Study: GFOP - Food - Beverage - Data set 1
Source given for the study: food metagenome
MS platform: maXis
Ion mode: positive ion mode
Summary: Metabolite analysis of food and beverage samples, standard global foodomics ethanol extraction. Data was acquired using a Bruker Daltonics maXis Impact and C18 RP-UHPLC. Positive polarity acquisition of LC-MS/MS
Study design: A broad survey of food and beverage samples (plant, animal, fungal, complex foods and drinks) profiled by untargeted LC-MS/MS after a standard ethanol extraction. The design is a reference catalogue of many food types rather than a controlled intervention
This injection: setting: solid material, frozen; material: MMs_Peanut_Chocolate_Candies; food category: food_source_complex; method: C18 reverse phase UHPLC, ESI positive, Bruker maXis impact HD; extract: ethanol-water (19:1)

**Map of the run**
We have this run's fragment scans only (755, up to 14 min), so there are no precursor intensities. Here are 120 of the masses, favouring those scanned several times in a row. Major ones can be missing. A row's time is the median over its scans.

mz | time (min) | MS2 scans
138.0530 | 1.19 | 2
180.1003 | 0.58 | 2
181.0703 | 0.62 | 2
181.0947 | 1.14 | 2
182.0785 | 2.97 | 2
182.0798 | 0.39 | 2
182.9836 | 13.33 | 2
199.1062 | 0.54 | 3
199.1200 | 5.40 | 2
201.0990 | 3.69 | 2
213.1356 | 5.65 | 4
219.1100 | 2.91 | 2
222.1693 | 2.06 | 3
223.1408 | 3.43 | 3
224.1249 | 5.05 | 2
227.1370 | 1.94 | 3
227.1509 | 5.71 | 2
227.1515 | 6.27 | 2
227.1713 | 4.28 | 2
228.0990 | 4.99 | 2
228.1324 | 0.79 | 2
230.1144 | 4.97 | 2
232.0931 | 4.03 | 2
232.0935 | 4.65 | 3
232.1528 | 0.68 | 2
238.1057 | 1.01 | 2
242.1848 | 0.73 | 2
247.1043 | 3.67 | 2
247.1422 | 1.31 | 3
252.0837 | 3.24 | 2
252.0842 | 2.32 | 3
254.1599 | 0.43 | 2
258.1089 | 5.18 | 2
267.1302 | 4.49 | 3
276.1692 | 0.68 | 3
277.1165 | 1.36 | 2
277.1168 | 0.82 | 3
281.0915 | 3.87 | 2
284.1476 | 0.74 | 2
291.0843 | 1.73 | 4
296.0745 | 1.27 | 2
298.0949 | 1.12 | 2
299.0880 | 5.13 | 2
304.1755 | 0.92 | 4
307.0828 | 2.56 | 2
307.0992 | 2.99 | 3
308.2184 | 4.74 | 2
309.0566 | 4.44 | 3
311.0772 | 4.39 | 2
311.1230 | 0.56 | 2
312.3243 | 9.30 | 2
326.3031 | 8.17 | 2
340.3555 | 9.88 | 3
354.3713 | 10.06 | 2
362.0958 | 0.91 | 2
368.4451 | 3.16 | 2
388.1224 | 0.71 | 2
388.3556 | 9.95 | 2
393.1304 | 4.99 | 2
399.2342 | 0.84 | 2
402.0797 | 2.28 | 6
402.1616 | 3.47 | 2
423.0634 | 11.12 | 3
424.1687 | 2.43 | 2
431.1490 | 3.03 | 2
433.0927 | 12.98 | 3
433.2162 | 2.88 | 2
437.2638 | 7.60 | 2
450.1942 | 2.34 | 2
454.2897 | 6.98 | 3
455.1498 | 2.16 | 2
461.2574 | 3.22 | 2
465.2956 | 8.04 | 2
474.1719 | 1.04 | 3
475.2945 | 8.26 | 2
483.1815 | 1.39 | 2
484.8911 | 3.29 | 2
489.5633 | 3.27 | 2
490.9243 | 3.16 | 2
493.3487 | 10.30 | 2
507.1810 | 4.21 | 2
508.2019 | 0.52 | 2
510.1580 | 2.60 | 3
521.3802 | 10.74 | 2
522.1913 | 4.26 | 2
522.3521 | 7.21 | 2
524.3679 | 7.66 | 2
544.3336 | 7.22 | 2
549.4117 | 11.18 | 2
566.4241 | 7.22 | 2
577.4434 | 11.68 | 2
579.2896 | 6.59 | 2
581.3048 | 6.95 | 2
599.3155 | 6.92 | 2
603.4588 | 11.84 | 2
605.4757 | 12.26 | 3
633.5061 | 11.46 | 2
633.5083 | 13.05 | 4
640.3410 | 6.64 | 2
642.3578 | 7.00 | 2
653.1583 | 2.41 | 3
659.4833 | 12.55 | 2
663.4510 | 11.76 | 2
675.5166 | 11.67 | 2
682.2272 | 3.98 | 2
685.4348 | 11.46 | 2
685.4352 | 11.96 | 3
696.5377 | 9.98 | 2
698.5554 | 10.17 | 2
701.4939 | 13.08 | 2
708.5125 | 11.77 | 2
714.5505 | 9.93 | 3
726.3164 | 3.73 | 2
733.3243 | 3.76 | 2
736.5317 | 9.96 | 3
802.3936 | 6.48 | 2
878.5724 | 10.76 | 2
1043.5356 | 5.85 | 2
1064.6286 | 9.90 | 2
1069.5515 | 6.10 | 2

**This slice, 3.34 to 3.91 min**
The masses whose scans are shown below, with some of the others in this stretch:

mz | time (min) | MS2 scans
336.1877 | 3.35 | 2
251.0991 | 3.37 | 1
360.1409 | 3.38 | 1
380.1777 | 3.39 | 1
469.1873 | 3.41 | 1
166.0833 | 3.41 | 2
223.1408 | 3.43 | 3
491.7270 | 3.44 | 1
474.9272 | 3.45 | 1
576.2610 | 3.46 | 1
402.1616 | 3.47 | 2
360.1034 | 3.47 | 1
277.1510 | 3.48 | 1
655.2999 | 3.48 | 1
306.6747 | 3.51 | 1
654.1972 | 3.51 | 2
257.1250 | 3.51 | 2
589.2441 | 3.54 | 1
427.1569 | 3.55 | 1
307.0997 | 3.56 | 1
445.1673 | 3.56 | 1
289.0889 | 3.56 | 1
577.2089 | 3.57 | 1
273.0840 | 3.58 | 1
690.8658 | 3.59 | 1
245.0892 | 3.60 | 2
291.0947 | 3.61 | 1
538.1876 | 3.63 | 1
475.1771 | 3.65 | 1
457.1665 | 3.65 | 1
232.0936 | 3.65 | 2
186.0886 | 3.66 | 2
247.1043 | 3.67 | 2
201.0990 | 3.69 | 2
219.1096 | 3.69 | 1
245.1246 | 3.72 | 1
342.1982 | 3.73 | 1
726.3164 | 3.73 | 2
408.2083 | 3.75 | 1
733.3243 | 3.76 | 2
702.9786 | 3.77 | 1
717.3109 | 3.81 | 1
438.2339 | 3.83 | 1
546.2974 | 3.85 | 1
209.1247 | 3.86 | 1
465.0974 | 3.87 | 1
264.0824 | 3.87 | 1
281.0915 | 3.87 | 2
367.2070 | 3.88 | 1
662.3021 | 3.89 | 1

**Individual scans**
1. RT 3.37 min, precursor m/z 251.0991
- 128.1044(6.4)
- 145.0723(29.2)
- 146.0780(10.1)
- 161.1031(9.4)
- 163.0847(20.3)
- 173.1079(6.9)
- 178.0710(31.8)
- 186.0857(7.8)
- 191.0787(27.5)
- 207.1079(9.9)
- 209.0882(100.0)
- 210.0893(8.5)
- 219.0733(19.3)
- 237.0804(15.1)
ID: Likely formula C12H14N2O4 ([M+H]+, ion C12H15N2O4+).
Candidates for C12H14N2O4 [M+H]+, with the chance of each: COC(=O)c1cc(N2CCCC2C(=O)O)ccn1 (0.17); COC(=O)c1ccc(N2CCCC2C(=O)O)cn1 (in silico) (0.13); other (0.70)
Fragment ions: 163.0847 C9H11N2O+; 178.0710 C9H10N2O2+•; 191.0787 C10H11N2O2+; 219.0733 C11H11N2O3+

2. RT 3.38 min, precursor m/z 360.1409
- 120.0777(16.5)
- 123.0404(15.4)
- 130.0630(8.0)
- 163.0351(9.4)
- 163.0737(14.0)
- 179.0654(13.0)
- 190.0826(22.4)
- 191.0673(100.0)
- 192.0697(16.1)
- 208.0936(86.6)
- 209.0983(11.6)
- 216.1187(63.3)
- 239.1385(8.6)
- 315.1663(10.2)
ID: Likely formula C19H21NO6 ([M+H]+, ion C19H22NO6+). A better scan would help confirm this.
Candidates for C19H21NO6 [M+H]+, with the chance of each: Oc1ccc(C2Oc3cc(O)c(C4CCCN4)c(O)c3CC2O)cc1O (in silico) (0.09); Oc1ccc(C2Oc3c(c(O)cc(O)c3C3CCCN3)CC2O)cc1O (in silico) (0.03); other (0.88)
Fragment ions: 130.0630 C9H8N+; 163.0737 C10H11O2+; 191.0673 C11H11O3+; 208.0936 C11H14NO3+

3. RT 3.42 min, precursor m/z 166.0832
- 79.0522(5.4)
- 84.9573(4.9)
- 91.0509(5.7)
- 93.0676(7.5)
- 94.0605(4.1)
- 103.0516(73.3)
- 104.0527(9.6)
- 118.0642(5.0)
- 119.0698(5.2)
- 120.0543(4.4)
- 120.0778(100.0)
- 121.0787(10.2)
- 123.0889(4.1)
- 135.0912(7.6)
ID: Losses from the precursor: CH2O2 to 120.0778. By mass alone: 119.0698 C5H11O3+.

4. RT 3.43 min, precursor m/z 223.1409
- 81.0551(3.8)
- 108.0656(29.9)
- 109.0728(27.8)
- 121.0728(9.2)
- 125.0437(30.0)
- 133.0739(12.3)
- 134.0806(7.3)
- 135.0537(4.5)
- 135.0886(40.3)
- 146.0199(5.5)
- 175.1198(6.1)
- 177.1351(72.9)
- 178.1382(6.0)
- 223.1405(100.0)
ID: Ion formula probably C12H19N2O2+. A better scan would help confirm this.

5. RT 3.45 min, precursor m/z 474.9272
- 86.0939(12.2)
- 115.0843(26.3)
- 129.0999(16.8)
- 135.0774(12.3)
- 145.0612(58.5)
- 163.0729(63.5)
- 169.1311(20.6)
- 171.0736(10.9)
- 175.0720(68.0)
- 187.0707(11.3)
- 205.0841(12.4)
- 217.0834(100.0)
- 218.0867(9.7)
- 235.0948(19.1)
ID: No confident match or formula.

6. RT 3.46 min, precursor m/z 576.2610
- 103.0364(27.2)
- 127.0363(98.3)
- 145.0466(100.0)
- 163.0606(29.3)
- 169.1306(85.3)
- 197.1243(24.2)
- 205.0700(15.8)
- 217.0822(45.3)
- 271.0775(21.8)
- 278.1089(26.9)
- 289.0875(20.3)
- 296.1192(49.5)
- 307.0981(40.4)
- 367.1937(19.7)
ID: Likely formula C27H37N5O9 ([M+H]+, ion C27H38N5O9+). A better scan would help confirm this.
Fragment ions: 127.0363 C4H5N3O2+•; 163.0606 C7H7N4O+; 197.1243 C8H15N5O+•; 217.0822 C11H11N3O2+•

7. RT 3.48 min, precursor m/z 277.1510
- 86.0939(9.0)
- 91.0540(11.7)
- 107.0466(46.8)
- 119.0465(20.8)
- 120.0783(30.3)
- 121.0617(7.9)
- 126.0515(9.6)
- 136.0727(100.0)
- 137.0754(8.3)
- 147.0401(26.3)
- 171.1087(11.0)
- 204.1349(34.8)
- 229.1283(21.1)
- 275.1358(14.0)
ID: Composition C15H21N2O3+; not identified further. A better scan would help confirm this. Some main peaks are unassigned, so the spectrum may be mixed.

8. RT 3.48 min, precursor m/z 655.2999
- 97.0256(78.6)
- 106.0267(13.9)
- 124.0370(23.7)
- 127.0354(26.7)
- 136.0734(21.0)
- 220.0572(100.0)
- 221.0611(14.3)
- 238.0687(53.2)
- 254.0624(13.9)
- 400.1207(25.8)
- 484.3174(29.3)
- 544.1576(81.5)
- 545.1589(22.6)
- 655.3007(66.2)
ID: Ion formula probably C30H44N6NaO9+. Another ion of the same compound would help confirm this.

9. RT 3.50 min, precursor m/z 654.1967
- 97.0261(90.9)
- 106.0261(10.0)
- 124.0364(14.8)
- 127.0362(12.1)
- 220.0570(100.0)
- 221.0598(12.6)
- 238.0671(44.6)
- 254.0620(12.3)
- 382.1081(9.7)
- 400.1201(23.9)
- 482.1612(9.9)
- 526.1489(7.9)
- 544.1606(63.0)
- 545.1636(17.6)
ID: Ion formula probably C29H36NO16+.
Fragment ions: 220.0570 C11H10NO4+; 238.0671 C11H12NO5+; 254.0620 C11H12NO6+; 382.1081 C17H20NO9+; 400.1201 C17H22NO10+; 482.1612 C22H28NO11+; 526.1489 C23H28NO13+; 544.1606 C23H30NO14+

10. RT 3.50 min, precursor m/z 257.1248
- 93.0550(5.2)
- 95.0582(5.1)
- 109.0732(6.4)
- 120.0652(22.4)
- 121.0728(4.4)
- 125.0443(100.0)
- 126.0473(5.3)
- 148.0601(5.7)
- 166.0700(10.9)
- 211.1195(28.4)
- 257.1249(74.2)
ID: Ion formula probably C15H17N2O2+. A better scan would help confirm this. Some main peaks are unassigned, so the spectrum may be mixed.

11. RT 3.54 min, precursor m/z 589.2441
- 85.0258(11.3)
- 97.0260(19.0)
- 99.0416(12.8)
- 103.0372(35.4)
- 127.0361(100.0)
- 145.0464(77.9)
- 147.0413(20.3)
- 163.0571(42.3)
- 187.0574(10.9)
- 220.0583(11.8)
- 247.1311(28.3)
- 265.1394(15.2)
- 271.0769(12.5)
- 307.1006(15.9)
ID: Losses from the precursor: C12H20O10 to 265.1394. By mass alone: 103.0372 C4H7O3+.

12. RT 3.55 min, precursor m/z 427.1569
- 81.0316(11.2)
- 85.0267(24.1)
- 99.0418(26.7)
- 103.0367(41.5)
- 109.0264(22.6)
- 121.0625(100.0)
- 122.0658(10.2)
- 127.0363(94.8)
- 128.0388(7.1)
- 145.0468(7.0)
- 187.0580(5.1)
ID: Ion formula probably C18H28NaO10+. A better scan would help confirm this.
Fragment ions: 81.0316 C5H5O+; 85.0267 C4H5O2+; 99.0418 C3H8NaO2+; 109.0264 C6H5O2+; 127.0363 C4H8NaO3+; 145.0468 C4H10NaO4+; 187.0580 C8H11O5+

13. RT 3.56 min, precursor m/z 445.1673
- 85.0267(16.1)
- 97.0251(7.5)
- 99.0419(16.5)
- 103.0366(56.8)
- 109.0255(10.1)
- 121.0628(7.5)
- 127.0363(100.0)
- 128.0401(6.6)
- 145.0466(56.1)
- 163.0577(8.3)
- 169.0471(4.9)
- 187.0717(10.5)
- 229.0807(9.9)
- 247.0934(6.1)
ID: Ion formula probably C20H29O11+. A better scan would help confirm this. Some main peaks are unassigned, so the spectrum may be mixed.

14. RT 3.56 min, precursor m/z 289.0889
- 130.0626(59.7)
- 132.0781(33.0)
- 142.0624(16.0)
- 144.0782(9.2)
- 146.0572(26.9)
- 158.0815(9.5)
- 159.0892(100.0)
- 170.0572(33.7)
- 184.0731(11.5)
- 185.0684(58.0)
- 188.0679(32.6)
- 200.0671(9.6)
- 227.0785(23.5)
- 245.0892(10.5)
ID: Probably not a sample metabolite as such: calcium adduct ion, CaC7H20N3O5Na+.

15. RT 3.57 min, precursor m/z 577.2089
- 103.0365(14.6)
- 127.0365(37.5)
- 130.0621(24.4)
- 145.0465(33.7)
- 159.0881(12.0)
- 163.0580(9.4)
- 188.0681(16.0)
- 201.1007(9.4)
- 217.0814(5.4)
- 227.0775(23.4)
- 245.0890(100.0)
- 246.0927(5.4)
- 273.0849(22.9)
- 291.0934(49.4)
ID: Composition C25H37O15+; not identified further. A better scan would help confirm this.

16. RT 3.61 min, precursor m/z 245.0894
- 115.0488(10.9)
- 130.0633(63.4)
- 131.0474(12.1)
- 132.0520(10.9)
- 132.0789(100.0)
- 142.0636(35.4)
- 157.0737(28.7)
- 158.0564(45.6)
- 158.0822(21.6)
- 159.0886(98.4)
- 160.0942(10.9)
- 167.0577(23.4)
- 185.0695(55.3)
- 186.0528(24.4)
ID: Composition C13H13N2O3+; not identified further. Likely class: Indoles and derivatives.
Candidates for C13H12N2O3 [M+H]+, with the chance of each: O=C(O)CC(=O)NC=Cc1c[nH]c2ccccc12 (in silico) (0.05); 4-(1H-indol-3-yl)-2-oxopyrrolidine-3-carboxylic acid, O=C(O)C1C(=O)NCC1c1c[nH]c2ccccc12 (0.05); other (0.90)
Fragment ions: 115.0488 C4H7N2O2+; 130.0633 C9H8N+; 131.0474 C9H7O+; 132.0789 C9H10N+; 142.0636 C10H8N+; 157.0737 C10H9N2+; 158.0822 C10H10N2+•; 167.0577 C11H7N2+; 185.0695 C11H9N2O+; 186.0528 C11H8NO2+

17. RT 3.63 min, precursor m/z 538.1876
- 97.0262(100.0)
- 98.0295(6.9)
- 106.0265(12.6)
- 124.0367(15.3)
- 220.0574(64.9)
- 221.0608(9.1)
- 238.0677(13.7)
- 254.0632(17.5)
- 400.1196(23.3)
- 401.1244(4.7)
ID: Composition C25H32NO12+; not identified further.

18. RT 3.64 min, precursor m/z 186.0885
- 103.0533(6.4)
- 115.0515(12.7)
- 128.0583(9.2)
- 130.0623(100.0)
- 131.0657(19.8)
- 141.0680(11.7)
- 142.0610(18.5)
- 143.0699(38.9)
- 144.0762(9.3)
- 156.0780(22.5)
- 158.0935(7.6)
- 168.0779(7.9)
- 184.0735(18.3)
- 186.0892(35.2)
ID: Losses from the precursor: CH2O to 156.0780, CH3NO to 141.0680. By mass alone: 141.0680 C11H9+, 103.0533 C8H7+.

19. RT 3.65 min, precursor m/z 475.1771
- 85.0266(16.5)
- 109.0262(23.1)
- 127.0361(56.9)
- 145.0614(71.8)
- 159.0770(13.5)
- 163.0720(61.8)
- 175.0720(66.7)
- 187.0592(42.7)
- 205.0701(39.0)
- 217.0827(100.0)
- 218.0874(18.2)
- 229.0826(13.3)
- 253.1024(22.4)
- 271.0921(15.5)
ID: Ion formula probably C21H31O12+. A better scan would help confirm this. Some main peaks are unassigned, so the spectrum may be mixed.

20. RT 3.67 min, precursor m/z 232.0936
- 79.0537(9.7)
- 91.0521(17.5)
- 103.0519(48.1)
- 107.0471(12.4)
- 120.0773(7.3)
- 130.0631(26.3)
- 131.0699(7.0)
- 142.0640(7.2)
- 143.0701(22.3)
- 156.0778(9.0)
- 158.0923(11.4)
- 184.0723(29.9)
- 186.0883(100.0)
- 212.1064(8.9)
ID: Likely formula C13H13NO3 ([M+H]+, ion C13H14NO3+).
Candidates for C13H13NO3 [M+H]+, with the chance of each: 2-(furan-2-ylamino)-3-phenylpropanoic acid, O=C(O)C(Cc1ccccc1)Nc1ccco1 (0.14); O=C(O)C(Cc1ccccc1)N1CC=CC1=O (in silico) (0.14); 2-(but-3-ynoylamino)-3-phenylpropanoic acid, C#CCC(=O)NC(Cc1ccccc1)C(=O)O (0.03); other (0.69)
Fragment ions: 79.0537 C6H7+; 107.0471 C7H7O+; 130.0631 C9H8N+; 142.0640 C10H8N+; 186.0883 C12H12NO+

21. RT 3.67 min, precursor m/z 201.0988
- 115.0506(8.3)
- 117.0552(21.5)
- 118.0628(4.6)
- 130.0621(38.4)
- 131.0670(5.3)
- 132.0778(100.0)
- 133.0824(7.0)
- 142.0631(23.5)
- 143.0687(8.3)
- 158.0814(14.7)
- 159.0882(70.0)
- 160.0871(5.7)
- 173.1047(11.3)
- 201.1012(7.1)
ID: Losses from the precursor: CO to 173.1047, C2H2O to 159.0882.

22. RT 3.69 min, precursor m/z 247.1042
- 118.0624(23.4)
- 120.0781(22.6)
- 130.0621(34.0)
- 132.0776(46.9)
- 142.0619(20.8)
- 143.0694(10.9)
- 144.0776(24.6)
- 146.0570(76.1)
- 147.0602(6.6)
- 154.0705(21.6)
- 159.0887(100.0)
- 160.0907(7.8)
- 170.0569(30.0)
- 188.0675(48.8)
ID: Ion formula probably C13H15N2O3+. Another ion of the same compound would help confirm this.

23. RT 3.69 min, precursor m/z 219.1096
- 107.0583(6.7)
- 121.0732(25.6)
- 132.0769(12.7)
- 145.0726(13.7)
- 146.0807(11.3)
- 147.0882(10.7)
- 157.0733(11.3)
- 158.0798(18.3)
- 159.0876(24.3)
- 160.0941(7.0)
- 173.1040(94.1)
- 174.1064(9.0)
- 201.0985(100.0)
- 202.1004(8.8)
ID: Ion formula probably C12H15N2O2+. Another ion of the same compound would help confirm this.

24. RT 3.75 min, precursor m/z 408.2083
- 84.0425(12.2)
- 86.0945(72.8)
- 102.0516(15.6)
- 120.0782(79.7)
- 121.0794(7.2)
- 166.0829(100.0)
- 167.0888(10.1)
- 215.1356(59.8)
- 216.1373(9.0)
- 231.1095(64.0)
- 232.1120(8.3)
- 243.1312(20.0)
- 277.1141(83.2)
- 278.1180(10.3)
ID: Likely formula C20H29N3O6 ([M+H]+, ion C20H30N3O6+).
Candidates for C20H29N3O6 [M+H]+, with the chance of each: Ile-Glu-Phe, CCC(C)C(N)C(=O)NC(CCC(=O)O)C(=O)NC(Cc1ccccc1)C(=O)O (0.17); Leu-Glu-Phe, CC(C)CC(N)C(=O)NC(CCC(=O)O)C(=O)NC(Cc1ccccc1)C(=O)O (0.13); other (0.70)
Fragment ions: 84.0425 C4H6NO+; 86.0945 C5H12N+; 215.1356 C10H19N2O3+; 231.1095 C13H15N2O2+; 243.1312 C11H19N2O4+; 277.1141 C14H17N2O4+

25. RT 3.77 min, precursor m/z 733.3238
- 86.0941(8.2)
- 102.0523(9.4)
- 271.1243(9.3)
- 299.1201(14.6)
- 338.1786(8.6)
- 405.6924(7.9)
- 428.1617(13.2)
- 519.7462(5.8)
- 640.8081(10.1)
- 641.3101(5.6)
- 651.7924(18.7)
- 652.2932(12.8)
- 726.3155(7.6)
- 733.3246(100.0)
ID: No annotation.

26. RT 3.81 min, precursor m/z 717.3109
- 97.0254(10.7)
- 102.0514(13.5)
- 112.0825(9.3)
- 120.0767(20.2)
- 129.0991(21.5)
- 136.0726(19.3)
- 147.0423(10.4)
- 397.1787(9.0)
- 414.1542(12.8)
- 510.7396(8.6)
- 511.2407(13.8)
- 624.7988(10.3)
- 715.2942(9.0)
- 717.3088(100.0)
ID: No confident match or formula.

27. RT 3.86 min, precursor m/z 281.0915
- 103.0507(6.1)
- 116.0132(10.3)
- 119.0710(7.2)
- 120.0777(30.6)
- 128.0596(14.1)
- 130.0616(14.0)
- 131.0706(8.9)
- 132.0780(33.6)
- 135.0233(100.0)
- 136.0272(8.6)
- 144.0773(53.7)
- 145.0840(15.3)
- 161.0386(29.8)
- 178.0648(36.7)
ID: Likely formula C13H16N2O3S ([M+H]+, ion C13H17N2O3S+).
Candidates for C13H16N2O3S [M+H]+, with the chance of each: O=C(O)CNC(=O)C1CSC(Cc2ccccc2)N1 (in silico) (0.20); other (0.80)
Fragment ions: 145.0840 C7H13O3+

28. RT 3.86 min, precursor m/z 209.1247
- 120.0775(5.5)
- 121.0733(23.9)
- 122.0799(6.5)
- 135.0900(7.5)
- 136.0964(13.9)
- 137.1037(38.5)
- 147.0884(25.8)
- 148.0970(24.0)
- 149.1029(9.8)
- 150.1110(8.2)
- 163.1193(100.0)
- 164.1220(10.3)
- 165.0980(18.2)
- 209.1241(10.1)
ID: Losses from the precursor: CH2O2 to 163.1193. By mass alone: 150.1110 C6H16NO3+, 136.0964 C5H14NO3+, 135.0900 C8H11N2+, 122.0799 C4H12NO3+.

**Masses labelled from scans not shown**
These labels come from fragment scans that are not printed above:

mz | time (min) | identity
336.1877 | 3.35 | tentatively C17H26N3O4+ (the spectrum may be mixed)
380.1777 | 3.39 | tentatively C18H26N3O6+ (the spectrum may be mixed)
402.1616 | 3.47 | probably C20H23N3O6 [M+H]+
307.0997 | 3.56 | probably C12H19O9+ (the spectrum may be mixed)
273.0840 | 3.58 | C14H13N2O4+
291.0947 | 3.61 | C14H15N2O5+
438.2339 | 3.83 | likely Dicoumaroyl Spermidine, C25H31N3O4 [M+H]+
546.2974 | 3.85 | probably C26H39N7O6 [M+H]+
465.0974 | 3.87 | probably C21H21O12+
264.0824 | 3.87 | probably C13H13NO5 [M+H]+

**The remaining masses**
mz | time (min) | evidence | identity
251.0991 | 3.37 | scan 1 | probably C12H14N2O4 [M+H]+
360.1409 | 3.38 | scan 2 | probably C19H21NO6 [M+H]+
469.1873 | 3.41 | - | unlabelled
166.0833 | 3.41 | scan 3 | unlabelled
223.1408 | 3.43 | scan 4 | tentatively C12H19N2O2+
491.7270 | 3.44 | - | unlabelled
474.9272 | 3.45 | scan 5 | unlabelled
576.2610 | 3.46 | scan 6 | probably C27H37N5O9 [M+H]+
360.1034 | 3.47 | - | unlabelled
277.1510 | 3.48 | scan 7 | probably C15H21N2O3+ (the spectrum may be mixed)
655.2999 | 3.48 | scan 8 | tentatively C30H44N6NaO9+
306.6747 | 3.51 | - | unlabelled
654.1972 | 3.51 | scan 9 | tentatively C29H36NO16+
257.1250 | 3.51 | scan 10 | tentatively C15H17N2O2+ (the spectrum may be mixed)
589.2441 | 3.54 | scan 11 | unlabelled
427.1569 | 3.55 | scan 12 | tentatively C18H28NaO10+
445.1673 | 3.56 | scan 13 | tentatively C20H29O11+ (the spectrum may be mixed)
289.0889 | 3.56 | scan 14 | probably a calcium adduct ion
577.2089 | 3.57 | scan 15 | probably C25H37O15+
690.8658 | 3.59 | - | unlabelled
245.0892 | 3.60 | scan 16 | C13H13N2O3+
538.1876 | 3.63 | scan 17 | probably C25H32NO12+
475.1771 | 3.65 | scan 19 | tentatively C21H31O12+ (the spectrum may be mixed)
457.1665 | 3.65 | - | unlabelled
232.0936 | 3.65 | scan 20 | probably C13H13NO3 [M+H]+
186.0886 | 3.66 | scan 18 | unlabelled
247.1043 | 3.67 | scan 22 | tentatively C13H15N2O3+
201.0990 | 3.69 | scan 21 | unlabelled
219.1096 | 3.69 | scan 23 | tentatively C12H15N2O2+
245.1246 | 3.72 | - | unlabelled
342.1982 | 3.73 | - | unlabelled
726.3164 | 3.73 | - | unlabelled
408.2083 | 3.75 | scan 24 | probably C20H29N3O6 [M+H]+
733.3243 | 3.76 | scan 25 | unlabelled
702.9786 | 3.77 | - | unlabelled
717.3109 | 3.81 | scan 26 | unlabelled
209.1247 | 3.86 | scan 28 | unlabelled
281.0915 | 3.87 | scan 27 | probably C13H16N2O3S [M+H]+
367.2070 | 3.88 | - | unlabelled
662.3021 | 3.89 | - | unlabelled